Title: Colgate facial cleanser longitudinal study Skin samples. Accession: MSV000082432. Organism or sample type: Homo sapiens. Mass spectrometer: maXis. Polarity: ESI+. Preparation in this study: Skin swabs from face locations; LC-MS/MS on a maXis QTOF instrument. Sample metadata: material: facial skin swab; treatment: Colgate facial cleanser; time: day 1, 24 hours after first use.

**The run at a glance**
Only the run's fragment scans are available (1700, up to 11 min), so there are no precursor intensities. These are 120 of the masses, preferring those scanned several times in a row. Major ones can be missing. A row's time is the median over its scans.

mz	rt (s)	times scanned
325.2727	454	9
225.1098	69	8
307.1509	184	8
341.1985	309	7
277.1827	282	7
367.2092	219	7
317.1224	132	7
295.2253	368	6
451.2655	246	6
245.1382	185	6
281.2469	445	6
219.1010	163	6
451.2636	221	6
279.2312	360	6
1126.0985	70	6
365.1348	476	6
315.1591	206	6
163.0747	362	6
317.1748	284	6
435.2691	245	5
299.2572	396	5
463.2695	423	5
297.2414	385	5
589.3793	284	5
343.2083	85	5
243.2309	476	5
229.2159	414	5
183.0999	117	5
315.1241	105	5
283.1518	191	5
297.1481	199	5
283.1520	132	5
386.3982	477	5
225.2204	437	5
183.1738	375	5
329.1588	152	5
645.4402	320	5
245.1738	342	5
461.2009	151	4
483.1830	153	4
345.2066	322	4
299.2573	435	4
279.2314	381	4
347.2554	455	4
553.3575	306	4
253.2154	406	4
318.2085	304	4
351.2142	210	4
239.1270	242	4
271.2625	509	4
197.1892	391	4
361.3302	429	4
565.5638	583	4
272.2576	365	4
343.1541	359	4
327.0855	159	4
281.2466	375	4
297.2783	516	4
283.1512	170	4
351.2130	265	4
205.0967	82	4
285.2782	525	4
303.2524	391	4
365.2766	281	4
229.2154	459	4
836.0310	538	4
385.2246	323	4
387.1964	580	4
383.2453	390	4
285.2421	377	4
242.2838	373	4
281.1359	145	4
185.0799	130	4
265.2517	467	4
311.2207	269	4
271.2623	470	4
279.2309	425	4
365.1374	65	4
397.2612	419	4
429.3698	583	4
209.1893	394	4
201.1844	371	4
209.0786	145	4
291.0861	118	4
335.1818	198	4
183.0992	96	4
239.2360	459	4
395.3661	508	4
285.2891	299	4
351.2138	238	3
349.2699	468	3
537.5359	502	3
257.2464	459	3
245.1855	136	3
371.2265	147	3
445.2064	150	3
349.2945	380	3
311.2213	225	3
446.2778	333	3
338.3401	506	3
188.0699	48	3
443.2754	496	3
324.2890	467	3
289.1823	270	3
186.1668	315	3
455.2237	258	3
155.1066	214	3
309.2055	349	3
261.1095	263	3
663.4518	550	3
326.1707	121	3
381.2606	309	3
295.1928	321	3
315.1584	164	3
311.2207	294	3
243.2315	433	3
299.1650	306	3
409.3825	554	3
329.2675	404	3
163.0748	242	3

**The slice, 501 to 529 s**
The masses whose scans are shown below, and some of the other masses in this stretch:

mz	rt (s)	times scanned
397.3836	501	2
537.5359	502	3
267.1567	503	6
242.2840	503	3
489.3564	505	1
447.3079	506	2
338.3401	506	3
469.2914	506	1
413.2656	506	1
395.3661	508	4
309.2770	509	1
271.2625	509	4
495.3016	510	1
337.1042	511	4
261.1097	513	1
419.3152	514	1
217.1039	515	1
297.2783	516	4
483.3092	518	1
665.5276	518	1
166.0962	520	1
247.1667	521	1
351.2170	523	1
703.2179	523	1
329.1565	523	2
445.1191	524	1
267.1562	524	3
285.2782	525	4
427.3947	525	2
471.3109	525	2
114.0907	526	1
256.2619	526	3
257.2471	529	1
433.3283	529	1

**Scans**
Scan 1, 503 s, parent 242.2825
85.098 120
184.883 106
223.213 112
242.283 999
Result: Best ion formula, uncertain: C16H36N+. A better scan would help confirm this.

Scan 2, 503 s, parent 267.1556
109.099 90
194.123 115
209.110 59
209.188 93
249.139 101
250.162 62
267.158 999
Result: Composition C13H24NaO4+; not identified further. A better scan would help confirm this.

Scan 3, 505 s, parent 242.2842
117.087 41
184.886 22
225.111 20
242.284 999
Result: Composition C16H36N+; not identified further.

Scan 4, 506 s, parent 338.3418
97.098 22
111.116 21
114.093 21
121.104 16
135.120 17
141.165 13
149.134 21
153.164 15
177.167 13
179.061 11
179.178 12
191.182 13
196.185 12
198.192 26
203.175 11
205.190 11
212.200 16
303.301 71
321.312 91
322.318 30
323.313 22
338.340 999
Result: Probably FA 22:1 amide, C22H43NO, as [M+H]+.

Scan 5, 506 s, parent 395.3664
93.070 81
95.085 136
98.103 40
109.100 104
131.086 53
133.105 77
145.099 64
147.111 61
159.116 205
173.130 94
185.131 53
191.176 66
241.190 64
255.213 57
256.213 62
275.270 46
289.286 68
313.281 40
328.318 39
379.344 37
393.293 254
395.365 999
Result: Best ion formula, uncertain: C29H47+. A better scan would help confirm this.

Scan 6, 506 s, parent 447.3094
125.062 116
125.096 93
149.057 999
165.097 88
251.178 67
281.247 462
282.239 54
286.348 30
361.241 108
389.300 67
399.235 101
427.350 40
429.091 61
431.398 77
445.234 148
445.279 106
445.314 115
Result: Composition C27H43O5+; not identified further. A better scan would help confirm this. Much of the strong signal is not assigned to this ion.

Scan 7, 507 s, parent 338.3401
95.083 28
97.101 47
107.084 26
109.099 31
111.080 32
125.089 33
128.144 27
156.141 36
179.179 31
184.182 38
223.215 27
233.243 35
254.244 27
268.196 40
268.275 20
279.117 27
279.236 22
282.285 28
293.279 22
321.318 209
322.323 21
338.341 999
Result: C22H44NO+; most likely C22H43NO as [M+H]+. No structure assigned.

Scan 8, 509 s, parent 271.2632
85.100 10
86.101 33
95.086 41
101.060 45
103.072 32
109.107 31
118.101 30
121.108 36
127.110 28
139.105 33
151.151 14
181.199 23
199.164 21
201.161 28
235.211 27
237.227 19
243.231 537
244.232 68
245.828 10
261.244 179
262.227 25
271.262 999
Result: Mass differences fit C2H4 to 243.231. C17H35O2+; most likely C17H34O2 as [M+H]+. No structure assigned. (p = 0.89). Likely class: Fatty Acyls. A better scan would help confirm this.
Chance of each structure for C17H34O2 [M+H]+:
- 0.35 Ethyl pentadecanoate, CCCCCCCCCCCCCCC(=O)OCC
- 0.65 something else

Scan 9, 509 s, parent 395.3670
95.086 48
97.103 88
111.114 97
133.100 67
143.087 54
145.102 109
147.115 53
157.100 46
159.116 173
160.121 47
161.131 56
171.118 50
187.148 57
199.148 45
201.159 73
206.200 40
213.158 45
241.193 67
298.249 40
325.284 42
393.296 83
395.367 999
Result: Best ion formula, uncertain: C29H47+.

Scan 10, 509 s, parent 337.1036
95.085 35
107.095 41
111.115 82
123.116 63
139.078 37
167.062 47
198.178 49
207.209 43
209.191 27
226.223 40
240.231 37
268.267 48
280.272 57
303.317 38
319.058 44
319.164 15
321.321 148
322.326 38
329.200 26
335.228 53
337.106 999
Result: Best ion formula, uncertain: C18H18NaO5+. A better scan would help confirm this.

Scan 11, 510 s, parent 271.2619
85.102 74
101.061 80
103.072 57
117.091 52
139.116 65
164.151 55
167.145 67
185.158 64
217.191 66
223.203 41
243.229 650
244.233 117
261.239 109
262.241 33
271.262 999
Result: Mass differences fit C2H4 to 243.229. Composition C17H35O2+; not identified further. A better scan would help confirm this.

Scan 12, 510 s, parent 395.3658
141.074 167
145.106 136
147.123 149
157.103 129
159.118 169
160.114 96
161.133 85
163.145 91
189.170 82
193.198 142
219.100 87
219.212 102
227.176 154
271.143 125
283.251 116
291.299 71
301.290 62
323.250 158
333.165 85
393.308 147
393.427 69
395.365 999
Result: Composition C29H47+; not identified further. A better scan would help confirm this.

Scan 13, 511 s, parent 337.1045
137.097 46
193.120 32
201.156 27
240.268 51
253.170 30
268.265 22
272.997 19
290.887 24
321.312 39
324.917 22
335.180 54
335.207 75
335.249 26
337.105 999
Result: Best ion formula, uncertain: C18H18NaO5+. A better scan would help confirm this.

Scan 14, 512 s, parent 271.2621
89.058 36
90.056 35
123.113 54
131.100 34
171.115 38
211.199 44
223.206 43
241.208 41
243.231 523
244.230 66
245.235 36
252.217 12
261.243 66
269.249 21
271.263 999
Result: Mass differences fit C2H4 to 243.231. C17H35O2+; most likely C17H34O2 as [M+H]+. No structure assigned. (p = 0.94) Likely class: Fatty Acyls.

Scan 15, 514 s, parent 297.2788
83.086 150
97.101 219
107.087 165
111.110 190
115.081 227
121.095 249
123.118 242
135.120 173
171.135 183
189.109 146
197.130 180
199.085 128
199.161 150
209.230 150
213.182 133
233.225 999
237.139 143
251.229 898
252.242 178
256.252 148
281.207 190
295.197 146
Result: Fragments with one fitting formula: 123.118 C9H15+, 97.101 C7H13+, 83.086 C6H11+. No confident formula. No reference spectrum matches.

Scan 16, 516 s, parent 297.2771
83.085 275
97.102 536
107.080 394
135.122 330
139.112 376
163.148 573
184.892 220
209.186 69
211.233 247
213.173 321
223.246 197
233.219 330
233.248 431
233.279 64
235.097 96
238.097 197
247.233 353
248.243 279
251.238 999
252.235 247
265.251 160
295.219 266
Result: Mass differences fit CH4O to 265.251. Fragments with one fitting formula: 97.102 C7H13+, 83.085 C6H11+. Tentative formulas, best first: C19H37O2+, score 0.32. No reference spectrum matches.

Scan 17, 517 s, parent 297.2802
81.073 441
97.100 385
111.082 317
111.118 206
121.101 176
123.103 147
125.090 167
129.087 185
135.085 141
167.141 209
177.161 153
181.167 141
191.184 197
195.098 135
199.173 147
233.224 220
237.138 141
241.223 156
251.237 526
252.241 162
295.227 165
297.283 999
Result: Mass differences fit C2H6O to 251.237. Fragments with one fitting formula: 111.118 C8H15+, 97.100 C7H13+. No confident formula. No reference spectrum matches.

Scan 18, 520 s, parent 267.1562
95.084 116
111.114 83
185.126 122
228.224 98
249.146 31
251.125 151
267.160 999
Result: Mass differences fit H2O to 249.146. No confident formula. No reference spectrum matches.

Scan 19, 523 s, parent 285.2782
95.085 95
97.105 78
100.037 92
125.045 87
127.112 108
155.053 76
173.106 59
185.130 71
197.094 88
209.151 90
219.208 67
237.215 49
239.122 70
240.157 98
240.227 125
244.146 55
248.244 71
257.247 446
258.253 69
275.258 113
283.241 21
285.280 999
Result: Mass differences fit C2H4 to 257.247. [M+H]+ of C18H36O2; a weak lead is ethyl hexadecanoate, CCCCCCCCCCCCCCCC(=O)OCC or something close to it.

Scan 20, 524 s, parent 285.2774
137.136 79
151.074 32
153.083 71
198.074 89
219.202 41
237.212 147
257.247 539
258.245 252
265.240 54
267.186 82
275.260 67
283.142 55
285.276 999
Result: Mass differences fit C2H4 to 257.247. [M+H]+ of C18H36O2; a weak lead is ethyl hexadecanoate, CCCCCCCCCCCCCCCC(=O)OCC or something close to it.

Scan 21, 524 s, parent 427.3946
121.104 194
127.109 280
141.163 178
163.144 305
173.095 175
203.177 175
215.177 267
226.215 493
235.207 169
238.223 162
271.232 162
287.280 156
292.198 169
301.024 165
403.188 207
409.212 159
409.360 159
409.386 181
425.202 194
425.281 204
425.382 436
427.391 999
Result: Mass differences fit H2O to 409.386. Composition C30H51O+; not identified further. A better scan would help confirm this. Much of the strong signal is not assigned to this ion.

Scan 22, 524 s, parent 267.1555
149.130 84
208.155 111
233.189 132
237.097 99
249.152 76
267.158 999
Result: Best ion formula, uncertain: C13H24NaO4+. A better scan would help confirm this.

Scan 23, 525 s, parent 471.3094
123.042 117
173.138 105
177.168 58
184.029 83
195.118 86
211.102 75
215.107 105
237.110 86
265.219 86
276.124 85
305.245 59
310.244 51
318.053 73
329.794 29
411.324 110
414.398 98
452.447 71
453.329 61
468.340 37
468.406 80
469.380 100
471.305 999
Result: Best ion formula, uncertain: C27H44NaO5+. This ion alone may not settle the call.

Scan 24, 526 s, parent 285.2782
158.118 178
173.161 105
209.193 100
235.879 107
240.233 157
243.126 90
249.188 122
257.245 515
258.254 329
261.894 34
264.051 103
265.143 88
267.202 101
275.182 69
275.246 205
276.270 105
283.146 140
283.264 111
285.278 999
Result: Composition C18H37O2+; not identified further.

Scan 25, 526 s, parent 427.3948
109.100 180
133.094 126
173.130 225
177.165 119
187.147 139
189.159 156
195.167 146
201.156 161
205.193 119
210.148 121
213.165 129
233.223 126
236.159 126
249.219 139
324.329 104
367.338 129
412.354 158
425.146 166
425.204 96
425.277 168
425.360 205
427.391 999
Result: Composition C30H51O+; not identified further. A better scan would help confirm this.

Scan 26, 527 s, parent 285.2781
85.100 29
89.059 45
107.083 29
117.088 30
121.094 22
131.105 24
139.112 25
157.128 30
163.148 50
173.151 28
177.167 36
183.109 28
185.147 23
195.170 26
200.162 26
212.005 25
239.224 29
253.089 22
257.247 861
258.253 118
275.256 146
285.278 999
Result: Mass differences fit C2H4 to 257.247. [M+H]+ of C18H36O2; probably ethyl hexadecanoate, CCCCCCCCCCCCCCCC(=O)OCC or a near isomer. (p = 0.70) Likely class: Fatty Acyls.

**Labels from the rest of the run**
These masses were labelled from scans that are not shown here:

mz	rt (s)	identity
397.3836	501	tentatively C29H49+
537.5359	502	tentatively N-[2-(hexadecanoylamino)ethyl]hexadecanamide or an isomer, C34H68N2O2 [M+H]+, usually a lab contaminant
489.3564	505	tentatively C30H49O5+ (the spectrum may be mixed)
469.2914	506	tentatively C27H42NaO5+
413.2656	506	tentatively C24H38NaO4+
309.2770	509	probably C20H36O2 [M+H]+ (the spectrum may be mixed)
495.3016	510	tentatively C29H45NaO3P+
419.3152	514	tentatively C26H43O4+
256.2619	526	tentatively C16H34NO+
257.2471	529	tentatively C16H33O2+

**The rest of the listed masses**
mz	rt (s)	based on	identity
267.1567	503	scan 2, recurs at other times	probably C13H24NaO4+ (perhaps background, or a peak's tail)
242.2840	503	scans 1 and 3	tentatively C16H36N+
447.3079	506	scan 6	probably C27H43O5+ (the spectrum may be mixed)
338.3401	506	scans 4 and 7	likely FA 22:1 amide, C22H43NO [M+H]+, usually a lab contaminant
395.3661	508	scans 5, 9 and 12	tentatively C29H47+
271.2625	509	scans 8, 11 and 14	probably C17H34O2 [M+H]+
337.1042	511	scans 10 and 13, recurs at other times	tentatively C18H18NaO5+ (perhaps background, or a peak's tail)
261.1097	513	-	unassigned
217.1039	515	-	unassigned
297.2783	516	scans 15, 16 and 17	unassigned
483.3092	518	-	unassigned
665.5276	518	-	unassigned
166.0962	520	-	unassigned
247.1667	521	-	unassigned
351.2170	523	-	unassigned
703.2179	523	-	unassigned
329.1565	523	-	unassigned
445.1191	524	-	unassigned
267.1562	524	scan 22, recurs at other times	tentatively C13H24NaO4+ (perhaps background, or a peak's tail)
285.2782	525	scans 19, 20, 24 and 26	likely ethyl hexadecanoate or an isomer, C18H36O2 [M+H]+
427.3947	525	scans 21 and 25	probably C30H51O+ (the spectrum may be mixed)
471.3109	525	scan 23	tentatively C27H44NaO5+
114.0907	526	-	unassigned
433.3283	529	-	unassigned